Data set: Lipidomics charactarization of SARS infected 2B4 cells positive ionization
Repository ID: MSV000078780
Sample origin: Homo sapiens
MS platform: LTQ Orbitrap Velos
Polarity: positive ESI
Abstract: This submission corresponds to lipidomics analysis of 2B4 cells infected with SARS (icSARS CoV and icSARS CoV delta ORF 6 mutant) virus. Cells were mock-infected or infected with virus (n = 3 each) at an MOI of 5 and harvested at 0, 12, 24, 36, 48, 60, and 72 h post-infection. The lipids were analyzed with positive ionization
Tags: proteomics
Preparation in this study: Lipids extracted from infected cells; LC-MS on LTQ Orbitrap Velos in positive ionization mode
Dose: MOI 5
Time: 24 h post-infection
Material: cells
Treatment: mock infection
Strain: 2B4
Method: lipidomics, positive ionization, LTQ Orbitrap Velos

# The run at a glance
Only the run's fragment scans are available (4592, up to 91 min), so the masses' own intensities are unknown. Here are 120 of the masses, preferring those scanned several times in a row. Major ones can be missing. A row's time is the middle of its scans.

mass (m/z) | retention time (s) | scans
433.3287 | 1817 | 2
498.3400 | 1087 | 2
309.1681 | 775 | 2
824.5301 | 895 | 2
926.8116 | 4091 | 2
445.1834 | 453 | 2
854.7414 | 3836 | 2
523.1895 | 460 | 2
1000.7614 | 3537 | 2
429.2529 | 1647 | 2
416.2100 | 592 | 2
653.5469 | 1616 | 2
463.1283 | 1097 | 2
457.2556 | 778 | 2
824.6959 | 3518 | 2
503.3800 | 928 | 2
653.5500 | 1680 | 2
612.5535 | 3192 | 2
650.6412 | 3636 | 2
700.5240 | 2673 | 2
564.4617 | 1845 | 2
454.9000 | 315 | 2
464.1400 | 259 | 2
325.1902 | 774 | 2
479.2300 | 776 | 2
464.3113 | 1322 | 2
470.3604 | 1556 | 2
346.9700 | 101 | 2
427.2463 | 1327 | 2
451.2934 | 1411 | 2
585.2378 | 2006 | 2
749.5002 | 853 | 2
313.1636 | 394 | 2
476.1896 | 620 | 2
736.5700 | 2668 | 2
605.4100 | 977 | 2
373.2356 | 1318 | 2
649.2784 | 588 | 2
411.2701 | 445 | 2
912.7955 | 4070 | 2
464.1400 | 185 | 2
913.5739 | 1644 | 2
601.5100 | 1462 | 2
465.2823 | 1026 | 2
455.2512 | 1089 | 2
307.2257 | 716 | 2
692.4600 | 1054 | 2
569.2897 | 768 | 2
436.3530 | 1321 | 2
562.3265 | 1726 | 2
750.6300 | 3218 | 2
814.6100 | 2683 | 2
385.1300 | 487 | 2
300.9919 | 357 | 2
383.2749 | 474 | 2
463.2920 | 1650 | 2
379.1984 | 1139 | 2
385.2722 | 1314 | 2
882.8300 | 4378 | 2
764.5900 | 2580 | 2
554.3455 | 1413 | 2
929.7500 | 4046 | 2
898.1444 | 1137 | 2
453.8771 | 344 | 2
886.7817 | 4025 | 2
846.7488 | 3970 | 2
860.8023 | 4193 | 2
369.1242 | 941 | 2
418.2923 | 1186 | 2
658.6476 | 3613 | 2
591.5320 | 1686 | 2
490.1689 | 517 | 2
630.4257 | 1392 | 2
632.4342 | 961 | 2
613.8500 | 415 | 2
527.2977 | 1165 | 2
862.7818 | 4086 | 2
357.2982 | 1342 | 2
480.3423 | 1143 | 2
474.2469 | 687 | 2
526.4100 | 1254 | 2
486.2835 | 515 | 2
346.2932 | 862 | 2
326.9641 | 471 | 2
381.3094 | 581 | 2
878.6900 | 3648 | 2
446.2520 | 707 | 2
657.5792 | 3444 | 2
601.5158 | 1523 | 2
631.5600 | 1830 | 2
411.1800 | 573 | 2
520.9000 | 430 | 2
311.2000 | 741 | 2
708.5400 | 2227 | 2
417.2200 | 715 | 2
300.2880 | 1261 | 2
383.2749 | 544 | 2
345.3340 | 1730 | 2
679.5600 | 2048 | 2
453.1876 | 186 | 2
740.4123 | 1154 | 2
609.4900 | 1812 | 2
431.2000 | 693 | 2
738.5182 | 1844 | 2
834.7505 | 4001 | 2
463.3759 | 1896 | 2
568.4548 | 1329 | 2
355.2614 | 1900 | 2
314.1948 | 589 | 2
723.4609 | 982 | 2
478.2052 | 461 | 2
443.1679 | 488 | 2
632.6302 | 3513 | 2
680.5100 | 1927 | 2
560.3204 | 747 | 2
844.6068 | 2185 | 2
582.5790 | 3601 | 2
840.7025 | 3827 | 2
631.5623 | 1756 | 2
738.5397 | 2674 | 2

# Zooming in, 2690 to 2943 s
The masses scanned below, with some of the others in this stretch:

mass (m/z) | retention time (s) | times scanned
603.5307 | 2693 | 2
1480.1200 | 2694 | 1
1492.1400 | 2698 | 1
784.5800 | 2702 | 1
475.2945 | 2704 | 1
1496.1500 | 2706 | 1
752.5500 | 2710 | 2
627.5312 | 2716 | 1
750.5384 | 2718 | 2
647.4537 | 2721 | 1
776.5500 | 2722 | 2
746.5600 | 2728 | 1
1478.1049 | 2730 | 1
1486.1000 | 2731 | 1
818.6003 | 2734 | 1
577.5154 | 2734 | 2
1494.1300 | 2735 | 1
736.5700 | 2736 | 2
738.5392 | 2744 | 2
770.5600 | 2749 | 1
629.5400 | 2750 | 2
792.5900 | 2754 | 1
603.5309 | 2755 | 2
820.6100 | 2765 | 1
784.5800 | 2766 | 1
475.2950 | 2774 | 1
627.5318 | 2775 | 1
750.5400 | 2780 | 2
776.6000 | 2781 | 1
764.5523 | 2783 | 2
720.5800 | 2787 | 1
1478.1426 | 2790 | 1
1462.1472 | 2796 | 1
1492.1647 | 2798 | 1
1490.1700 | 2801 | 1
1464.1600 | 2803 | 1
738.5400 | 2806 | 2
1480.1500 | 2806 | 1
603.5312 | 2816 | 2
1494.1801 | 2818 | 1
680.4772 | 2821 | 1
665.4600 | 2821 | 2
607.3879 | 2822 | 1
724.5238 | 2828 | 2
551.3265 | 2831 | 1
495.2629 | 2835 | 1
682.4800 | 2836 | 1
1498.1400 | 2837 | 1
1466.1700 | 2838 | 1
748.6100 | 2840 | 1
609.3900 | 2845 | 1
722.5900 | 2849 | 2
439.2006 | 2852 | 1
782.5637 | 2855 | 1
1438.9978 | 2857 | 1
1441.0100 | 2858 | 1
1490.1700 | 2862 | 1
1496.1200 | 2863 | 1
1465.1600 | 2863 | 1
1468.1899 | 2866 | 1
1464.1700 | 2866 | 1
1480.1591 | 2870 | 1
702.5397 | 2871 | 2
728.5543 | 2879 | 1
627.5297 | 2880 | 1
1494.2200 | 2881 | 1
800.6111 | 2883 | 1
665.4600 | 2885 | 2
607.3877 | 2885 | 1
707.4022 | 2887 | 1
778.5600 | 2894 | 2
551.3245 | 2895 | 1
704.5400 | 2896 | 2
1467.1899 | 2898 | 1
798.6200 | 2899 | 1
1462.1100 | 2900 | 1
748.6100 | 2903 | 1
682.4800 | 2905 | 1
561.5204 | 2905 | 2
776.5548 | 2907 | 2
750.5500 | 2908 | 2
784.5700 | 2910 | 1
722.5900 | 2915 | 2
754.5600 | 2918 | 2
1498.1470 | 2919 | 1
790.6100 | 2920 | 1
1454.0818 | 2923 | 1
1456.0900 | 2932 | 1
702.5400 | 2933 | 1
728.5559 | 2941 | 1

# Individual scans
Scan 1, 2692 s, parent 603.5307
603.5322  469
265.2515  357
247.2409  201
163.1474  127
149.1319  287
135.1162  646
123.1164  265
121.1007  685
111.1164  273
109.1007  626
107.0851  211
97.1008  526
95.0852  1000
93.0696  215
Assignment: Likely formula C39H72O5 ([M+H-H2O]+, ion C39H71O4+). (p = 0.96). Likely class: Glycerolipids.
Peaks: 93.0696 C7H9+; 95.0852 C7H11+; 97.1008 C7H13+; 107.0851 C8H11+; 109.1007 C8H13+; 111.1164 C8H15+; 121.1007 C9H13+; 123.1164 C9H15+; 135.1162 C10H15+; 149.1319 C11H17+; 163.1474 C12H19+; 247.2409 C18H31+; 265.2515 C18H33O+; 603.5322 C39H71O4+ (precursor)

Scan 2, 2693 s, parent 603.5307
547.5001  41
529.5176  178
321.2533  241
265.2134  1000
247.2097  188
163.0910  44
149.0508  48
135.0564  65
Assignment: Ion formula probably C39H71O4+. A better scan would help confirm this. Some main peaks are unassigned, so the spectrum may be mixed.

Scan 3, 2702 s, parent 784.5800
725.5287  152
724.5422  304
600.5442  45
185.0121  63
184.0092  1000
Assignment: Ion formula probably C44H83NO8P+. A better scan would help confirm this.

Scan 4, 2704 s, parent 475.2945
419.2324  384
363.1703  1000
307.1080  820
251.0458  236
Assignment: Likely formula C28H43O4P ([M+H]+, ion C28H44O4P+). (p = 0.99).
Peaks: 251.0458 C12H12O4P+; 307.1080 C16H20O4P+; 363.1703 C20H28O4P+; 419.2324 C24H36O4P+ loss of C4H8
Chance of each structure for C28H43O4P [M+H]+: bis(2,4-ditert-butylphenyl) hydrogen phosphate, CC(C)(C)c1ccc(OP(=O)(O)Oc2ccc(C(C)(C)C)cc2C(C)(C)C)c(C(C)(C)C)c1 (36%); other (64%)

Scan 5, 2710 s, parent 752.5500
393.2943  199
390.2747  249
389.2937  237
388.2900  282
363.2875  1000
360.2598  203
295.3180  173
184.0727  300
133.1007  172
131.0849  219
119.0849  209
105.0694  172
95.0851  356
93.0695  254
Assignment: Ion formula probably C43H77NO7P+. What was isolated is the M+2 isotope of that ion. (p = 0.57)

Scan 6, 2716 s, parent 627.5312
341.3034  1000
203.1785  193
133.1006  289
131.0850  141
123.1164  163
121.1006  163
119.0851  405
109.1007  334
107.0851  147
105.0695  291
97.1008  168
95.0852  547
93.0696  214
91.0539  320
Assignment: Likely formula C41H72O5 ([M+H-H2O]+, ion C41H71O4+). (p = 0.95).
Peaks: 91.0539 C7H7+; 93.0696 C7H9+; 95.0852 C7H11+; 97.1008 C7H13+; 105.0695 C8H9+; 107.0851 C8H11+; 109.1007 C8H13+; 119.0851 C9H11+; 121.1006 C9H13+; 123.1164 C9H15+; 131.0850 C10H11+; 133.1006 C10H13+; 203.1785 C15H23+; 341.3034 C21H41O3+

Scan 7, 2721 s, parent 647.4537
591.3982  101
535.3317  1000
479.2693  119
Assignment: [M+H]+ of C42H63O3P; probably Irgafos 168, CC(C)(C)c1ccc(OP(Oc2ccc(C(C)(C)C)cc2C(C)(C)C)Oc2ccc(C(C)(C)C)cc2C(C)(C)C)c(C(C)(C)C)c1 or a near isomer. (p = 0.72).
Peaks: 479.2693 C30H40O3P+; 535.3317 C34H48O3P+
Chance of each structure for C42H63O3P [M+H]+: Irgafos 168, CC(C)(C)c1ccc(OP(Oc2ccc(C(C)(C)C)cc2C(C)(C)C)Oc2ccc(C(C)(C)C)cc2C(C)(C)C)c(C(C)(C)C)c1 (41%); other (59%)

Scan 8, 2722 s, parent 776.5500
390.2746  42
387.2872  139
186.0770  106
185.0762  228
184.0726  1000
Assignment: Ion formula C45H79NO7P+; adduct and structure open. (p = 0.92).
Peaks: 184.0726 C5H15NO4P+; 387.2872 C25H39O3+; 390.2746 C20H41NO4P+

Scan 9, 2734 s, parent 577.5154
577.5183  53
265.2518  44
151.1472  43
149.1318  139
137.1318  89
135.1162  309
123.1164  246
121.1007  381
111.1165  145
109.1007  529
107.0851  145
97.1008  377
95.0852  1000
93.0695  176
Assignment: Ion formula C37H69O4+; adduct and structure open. (p = 1.00).
Peaks: 93.0695 C7H9+; 95.0852 C7H11+; 97.1008 C7H13+; 107.0851 C8H11+; 109.1007 C8H13+; 111.1165 C8H15+; 121.1007 C9H13+; 123.1164 C9H15+; 135.1162 C10H15+; 137.1318 C10H17+; 149.1318 C11H17+; 151.1472 C11H19+; 265.2518 C18H33O+; 577.5183 C37H69O4+ (precursor)

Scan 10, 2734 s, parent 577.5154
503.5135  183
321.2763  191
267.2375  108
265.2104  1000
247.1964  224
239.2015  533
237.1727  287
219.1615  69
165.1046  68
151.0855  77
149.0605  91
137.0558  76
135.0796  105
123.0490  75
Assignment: Ion formula probably C37H69O4+. A better scan would help confirm this.

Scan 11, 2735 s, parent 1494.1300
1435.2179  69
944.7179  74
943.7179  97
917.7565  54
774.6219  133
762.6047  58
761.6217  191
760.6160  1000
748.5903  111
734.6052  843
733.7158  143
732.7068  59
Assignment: Ion formula probably C80H164N2NaO16P2+. Another ion of the same compound would help confirm this. Some main peaks are unassigned, so the spectrum may be mixed.

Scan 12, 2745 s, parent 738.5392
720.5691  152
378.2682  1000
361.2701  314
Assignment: Ion formula C42H77NO7P+; adduct and structure open. (p = 0.94)

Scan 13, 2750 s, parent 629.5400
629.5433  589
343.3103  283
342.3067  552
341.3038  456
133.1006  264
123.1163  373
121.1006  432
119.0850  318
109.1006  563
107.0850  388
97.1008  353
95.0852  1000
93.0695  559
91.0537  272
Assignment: By mass alone: 133.1006 C10H13+, 123.1163 C9H15+, 121.1006 C9H13+, 119.0850 C9H11+, 109.1006 C8H13+, 107.0850 C8H11+, 97.1008 C7H13+, 95.0852 C7H11+, 93.0695 C7H9+, 91.0537 C7H7+.

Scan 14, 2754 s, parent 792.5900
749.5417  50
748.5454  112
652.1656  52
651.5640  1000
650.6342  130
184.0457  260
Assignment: Ion formula probably C46H83NO7P+.

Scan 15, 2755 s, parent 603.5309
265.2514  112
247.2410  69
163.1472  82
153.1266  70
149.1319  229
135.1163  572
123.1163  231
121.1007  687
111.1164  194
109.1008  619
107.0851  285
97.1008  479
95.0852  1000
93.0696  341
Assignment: Likely formula C39H72O5 ([M+H-H2O]+, ion C39H71O4+). (p = 0.96). Likely class: Glycerolipids.
Peaks: 93.0696 C7H9+; 95.0852 C7H11+; 97.1008 C7H13+; 107.0851 C8H11+; 109.1008 C8H13+; 111.1164 C8H15+; 121.1007 C9H13+; 123.1163 C9H15+; 135.1163 C10H15+; 149.1319 C11H17+; 153.1266 C10H17O+; 163.1472 C12H19+; 247.2410 C18H31+; 265.2514 C18H33O+

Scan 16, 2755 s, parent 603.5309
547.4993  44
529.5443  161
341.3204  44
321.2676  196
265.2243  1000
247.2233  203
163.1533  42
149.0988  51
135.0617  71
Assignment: Ion formula C39H71O4+; adduct and structure open. A better scan would help confirm this. Some main peaks are unassigned, so the spectrum may be mixed.

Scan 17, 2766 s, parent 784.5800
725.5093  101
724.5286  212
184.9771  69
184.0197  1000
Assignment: Ion formula probably C44H83NO8P+. A better scan would help confirm this.

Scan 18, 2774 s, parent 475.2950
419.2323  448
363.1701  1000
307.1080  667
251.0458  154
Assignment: Likely formula C28H43O4P ([M+H]+, ion C28H44O4P+). (p = 0.99).
Peaks: 251.0458 C12H12O4P+; 307.1080 C16H20O4P+; 363.1701 C20H28O4P+; 419.2323 C24H36O4P+ loss of C4H8
Chance of each structure for C28H43O4P [M+H]+: bis(2,4-ditert-butylphenyl) hydrogen phosphate, CC(C)(C)c1ccc(OP(=O)(O)Oc2ccc(C(C)(C)C)cc2C(C)(C)C)c(C(C)(C)C)c1 (36%); other (64%)

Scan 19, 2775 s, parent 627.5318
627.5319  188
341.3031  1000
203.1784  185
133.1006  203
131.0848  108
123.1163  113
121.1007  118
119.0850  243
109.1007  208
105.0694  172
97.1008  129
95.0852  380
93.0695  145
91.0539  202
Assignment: Likely formula C41H72O5 ([M+H-H2O]+, ion C41H71O4+). (p = 0.95).
Peaks: 91.0539 C7H7+; 93.0695 C7H9+; 95.0852 C7H11+; 97.1008 C7H13+; 105.0694 C8H9+; 109.1007 C8H13+; 119.0850 C9H11+; 121.1007 C9H13+; 123.1163 C9H15+; 131.0848 C10H11+; 133.1006 C10H13+; 203.1784 C15H23+; 341.3031 C21H41O3+; 627.5319 C41H71O4+ (precursor)

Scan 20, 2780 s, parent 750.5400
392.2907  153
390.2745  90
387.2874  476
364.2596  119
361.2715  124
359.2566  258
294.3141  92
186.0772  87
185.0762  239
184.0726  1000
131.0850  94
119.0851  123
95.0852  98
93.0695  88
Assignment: Ion formula C43H77NO7P+; adduct and structure open. (p = 0.95).
Peaks: 93.0695 C7H9+; 95.0852 C7H11+; 119.0851 C9H11+; 131.0850 C10H11+; 184.0726 C5H15NO4P+; 294.3141 C20H40N+; 359.2566 C23H35O3+; 361.2715 C23H37O3+; 364.2596 C18H39NO4P+; 387.2874 C25H39O3+; 390.2745 C20H41NO4P+; 392.2907 C20H43NO4P+

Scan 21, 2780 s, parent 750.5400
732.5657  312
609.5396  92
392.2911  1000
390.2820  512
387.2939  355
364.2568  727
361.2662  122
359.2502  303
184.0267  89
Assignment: Ion formula C43H77NO7P+; adduct and structure open.

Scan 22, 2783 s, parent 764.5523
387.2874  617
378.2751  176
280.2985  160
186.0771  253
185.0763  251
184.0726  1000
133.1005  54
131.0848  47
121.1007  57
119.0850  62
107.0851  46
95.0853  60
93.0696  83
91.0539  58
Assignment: Level 3: PC O-36:6 | C44H78NO7P | [M+H]+.
Peaks: 91.0539 C7H7+; 93.0696 C7H9+; 95.0853 C7H11+; 107.0851 C8H11+; 119.0850 C9H11+; 121.1007 C9H13+; 131.0848 C10H11+; 133.1005 C10H13+; 184.0726 C5H15NO4P+; 280.2985 C19H38N+; 378.2751 C19H41NO4P+; 387.2874 C25H39O3+

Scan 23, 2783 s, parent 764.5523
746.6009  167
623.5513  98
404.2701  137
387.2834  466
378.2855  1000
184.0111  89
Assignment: Ion formula probably C44H79NO7P+. A better scan would help confirm this.

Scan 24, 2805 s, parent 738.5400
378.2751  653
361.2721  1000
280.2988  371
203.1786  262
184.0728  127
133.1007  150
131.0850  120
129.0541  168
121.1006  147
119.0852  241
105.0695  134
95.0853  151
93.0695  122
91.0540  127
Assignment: Ion formula C42H77NO7P+; adduct and structure open. (p = 1.00).
Peaks: 91.0540 C7H7+; 93.0695 C7H9+; 95.0853 C7H11+; 105.0695 C8H9+; 119.0852 C9H11+; 121.1006 C9H13+; 129.0541 C6H9O3+; 131.0850 C10H11+; 133.1007 C10H13+; 184.0728 C5H15NO4P+; 203.1786 C15H23+; 280.2988 C19H38N+; 361.2721 C23H37O3+; 378.2751 C19H41NO4P+

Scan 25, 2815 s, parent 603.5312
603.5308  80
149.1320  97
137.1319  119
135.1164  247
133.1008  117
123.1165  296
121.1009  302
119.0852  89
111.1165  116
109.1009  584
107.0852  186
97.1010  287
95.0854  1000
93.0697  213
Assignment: Likely formula C39H72O5 ([M+H-H2O]+, ion C39H71O4+). (p = 0.92).
Peaks: 93.0697 C7H9+; 95.0854 C7H11+; 97.1010 C7H13+; 107.0852 C8H11+; 109.1009 C8H13+; 111.1165 C8H15+; 119.0852 C9H11+; 121.1009 C9H13+; 123.1165 C9H15+; 133.1008 C10H13+; 135.1164 C10H15+; 137.1319 C10H17+; 149.1320 C11H17+; 603.5308 C39H71O4+ (precursor)

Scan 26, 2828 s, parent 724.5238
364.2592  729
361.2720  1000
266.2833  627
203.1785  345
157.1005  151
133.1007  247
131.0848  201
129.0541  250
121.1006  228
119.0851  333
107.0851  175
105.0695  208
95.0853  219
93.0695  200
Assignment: Ion formula C41H75NO7P+; adduct and structure open. (p = 1.00). Likely class: Glycerophospholipids.
Peaks: 93.0695 C7H9+; 95.0853 C7H11+; 105.0695 C8H9+; 107.0851 C8H11+; 119.0851 C9H11+; 121.1006 C9H13+; 129.0541 C6H9O3+; 131.0848 C10H11+; 133.1007 C10H13+; 157.1005 C12H13+; 203.1785 C15H23+; 266.2833 C18H36N+; 361.2720 C23H37O3+; 364.2592 C18H39NO4P+

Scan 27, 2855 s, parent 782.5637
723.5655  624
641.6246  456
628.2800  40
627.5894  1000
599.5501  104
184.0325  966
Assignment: Ion formula probably C44H81NO8P+.

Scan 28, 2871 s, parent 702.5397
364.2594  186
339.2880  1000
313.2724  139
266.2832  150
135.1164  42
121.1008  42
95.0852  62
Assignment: Likely formula C39H76NO7P ([M+H]+, ion C39H77NO7P+). (p = 0.98).
Peaks: 95.0852 C7H11+; 121.1008 C9H13+; 135.1164 C10H15+; 266.2832 C18H36N+; 313.2724 C19H37O3+; 339.2880 C21H39O3+; 364.2594 C18H39NO4P+

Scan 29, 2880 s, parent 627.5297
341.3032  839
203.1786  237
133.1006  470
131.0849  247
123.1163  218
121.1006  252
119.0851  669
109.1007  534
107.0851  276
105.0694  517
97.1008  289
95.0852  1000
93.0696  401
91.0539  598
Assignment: Likely formula C41H72O5 ([M+H-H2O]+, ion C41H71O4+). (p = 0.95).
Peaks: 91.0539 C7H7+; 93.0696 C7H9+; 95.0852 C7H11+; 97.1008 C7H13+; 105.0694 C8H9+; 107.0851 C8H11+; 109.1007 C8H13+; 119.0851 C9H11+; 121.1006 C9H13+; 123.1163 C9H15+; 131.0849 C10H11+; 133.1006 C10H13+; 203.1786 C15H23+; 341.3032 C21H41O3+

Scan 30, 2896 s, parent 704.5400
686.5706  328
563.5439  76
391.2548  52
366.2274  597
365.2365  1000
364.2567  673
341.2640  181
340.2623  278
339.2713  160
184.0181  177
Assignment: Ion formula probably C42H74NO7+. A better scan would help confirm this.

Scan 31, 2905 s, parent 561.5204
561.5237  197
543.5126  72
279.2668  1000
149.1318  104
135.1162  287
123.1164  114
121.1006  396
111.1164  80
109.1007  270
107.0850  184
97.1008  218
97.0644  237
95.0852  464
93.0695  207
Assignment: Ion formula probably C37H69O3+. (p = 0.87).
Peaks: 93.0695 C7H9+; 95.0852 C7H11+; 97.0644 C6H9O+; 97.1008 C7H13+; 107.0850 C8H11+; 109.1007 C8H13+; 111.1164 C8H15+; 121.1006 C9H13+; 123.1164 C9H15+; 135.1162 C10H15+; 149.1318 C11H17+; 279.2668 C19H35O+; 543.5126 C37H67O2+ loss of H2O; 561.5237 C37H69O3+ (precursor)

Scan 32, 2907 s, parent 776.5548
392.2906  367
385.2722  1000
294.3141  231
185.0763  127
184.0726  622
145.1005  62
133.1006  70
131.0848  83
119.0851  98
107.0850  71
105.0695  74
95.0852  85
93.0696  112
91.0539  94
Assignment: Ion formula C45H79NO7P+; adduct and structure open. (p = 1.00).
Peaks: 91.0539 C7H7+; 93.0696 C7H9+; 95.0852 C7H11+; 105.0695 C8H9+; 107.0850 C8H11+; 119.0851 C9H11+; 131.0848 C10H11+; 133.1006 C10H13+; 145.1005 C11H13+; 184.0726 C5H15NO4P+; 294.3141 C20H40N+; 385.2722 C25H37O3+; 392.2906 C20H43NO4P+

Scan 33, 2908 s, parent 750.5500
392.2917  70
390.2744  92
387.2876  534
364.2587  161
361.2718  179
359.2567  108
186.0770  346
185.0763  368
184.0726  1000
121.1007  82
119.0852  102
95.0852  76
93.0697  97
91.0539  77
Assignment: By mass alone: 121.1007 C9H13+, 119.0852 C9H11+, 95.0852 C7H11+, 93.0697 C7H9+, 91.0539 C7H7+.

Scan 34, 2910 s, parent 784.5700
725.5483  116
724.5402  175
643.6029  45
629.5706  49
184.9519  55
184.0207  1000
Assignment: Ion formula probably C44H81NO8P+. What was isolated is the M+2 isotope of that ion.

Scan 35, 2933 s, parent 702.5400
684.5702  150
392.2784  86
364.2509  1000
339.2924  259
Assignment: Ion formula C39H77NO7P+; adduct and structure open. A better scan would help confirm this. (p = 0.97).
Peaks: 339.2924 C24H37N+•

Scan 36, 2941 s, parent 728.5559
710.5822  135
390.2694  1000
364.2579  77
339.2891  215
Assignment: Ion formula probably C41H79NO7P+. A better scan would help confirm this.

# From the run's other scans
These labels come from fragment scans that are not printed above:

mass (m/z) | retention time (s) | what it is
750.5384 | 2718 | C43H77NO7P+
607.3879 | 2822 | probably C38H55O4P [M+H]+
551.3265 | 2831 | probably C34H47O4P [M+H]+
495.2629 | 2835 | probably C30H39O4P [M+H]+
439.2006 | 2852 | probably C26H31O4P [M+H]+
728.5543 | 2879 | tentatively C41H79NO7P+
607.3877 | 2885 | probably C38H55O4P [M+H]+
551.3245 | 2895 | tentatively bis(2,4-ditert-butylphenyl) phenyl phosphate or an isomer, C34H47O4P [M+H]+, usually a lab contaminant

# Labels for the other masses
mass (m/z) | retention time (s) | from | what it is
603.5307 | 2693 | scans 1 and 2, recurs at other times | probably C39H72O5 [M+H-H2O]+ (perhaps background, or a peak's tail)
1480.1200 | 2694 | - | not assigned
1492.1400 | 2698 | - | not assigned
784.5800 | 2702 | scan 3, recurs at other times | tentatively C44H83NO8P+ (perhaps background, or a peak's tail)
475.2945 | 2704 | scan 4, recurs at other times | probably C28H43O4P [M+H]+ (perhaps background, or a peak's tail)
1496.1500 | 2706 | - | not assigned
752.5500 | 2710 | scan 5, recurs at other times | perhaps an isotope peak of C43H77NO7P+ (perhaps background, or a peak's tail)
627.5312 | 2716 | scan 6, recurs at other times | probably C41H72O5 [M+H-H2O]+ (perhaps background, or a peak's tail)
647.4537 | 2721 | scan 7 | likely Irgafos 168 or an isomer, C42H63O3P [M+H]+, usually a lab contaminant
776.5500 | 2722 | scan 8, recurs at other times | C45H79NO7P+ (perhaps background, or a peak's tail)
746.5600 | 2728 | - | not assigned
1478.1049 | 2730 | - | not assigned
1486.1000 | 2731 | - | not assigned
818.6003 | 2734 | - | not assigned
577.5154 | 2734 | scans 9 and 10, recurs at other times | C37H69O4+ (perhaps background, or a peak's tail)
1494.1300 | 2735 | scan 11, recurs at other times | tentatively C80H164N2NaO16P2+ (the spectrum may be mixed) (perhaps background, or a peak's tail)
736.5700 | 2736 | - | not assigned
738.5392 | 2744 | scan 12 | C42H77NO7P+
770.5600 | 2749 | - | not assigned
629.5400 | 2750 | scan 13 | not assigned
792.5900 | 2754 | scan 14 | tentatively C46H83NO7P+
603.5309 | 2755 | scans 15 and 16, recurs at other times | probably C39H72O5 [M+H-H2O]+ (perhaps background, or a peak's tail)
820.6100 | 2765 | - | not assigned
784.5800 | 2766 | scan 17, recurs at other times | tentatively C44H83NO8P+ (perhaps background, or a peak's tail)
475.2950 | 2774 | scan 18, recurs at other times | probably C28H43O4P [M+H]+ (perhaps background, or a peak's tail)
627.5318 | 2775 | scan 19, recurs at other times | probably C41H72O5 [M+H-H2O]+ (perhaps background, or a peak's tail)
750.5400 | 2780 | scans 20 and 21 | C43H77NO7P+
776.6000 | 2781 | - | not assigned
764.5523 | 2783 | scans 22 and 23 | PC O-36:6, C44H78NO7P [M+H]+
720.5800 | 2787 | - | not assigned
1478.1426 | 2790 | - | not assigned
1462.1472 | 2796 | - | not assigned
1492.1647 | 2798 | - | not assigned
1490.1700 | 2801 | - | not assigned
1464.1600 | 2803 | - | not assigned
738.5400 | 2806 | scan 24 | C42H77NO7P+
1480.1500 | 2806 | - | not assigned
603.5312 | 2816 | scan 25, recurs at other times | probably C39H72O5 [M+H-H2O]+ (perhaps background, or a peak's tail)
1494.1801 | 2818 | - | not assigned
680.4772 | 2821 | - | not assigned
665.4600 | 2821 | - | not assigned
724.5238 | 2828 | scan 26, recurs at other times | C41H75NO7P+ (perhaps background, or a peak's tail)
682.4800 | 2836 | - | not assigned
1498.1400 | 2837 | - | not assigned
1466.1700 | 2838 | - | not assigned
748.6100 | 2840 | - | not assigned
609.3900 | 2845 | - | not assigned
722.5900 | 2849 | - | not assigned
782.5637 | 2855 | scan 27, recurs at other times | tentatively C44H81NO8P+ (perhaps background, or a peak's tail)
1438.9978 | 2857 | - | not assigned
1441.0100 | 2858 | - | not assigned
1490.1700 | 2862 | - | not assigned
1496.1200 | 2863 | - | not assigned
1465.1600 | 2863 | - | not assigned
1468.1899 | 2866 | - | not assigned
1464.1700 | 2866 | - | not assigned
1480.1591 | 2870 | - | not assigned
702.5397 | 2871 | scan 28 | probably C39H76NO7P [M+H]+
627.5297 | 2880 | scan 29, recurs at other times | probably C41H72O5 [M+H-H2O]+ (perhaps background, or a peak's tail)
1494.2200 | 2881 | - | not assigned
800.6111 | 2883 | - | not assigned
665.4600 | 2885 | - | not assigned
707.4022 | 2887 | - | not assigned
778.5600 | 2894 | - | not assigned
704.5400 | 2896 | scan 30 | tentatively C42H74NO7+
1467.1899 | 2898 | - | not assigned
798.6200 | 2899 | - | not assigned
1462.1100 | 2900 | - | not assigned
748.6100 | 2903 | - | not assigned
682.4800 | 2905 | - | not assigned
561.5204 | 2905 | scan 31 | tentatively C37H69O3+
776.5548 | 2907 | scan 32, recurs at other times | C45H79NO7P+ (perhaps background, or a peak's tail)
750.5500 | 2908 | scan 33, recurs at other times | not assigned (perhaps background, or a peak's tail)
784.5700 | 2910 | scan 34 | perhaps an isotope peak of C44H81NO8P+
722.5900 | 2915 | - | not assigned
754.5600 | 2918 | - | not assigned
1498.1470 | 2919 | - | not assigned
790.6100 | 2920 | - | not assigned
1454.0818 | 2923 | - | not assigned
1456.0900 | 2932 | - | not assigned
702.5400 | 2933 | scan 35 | probably C39H77NO7P+
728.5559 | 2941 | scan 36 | tentatively C41H79NO7P+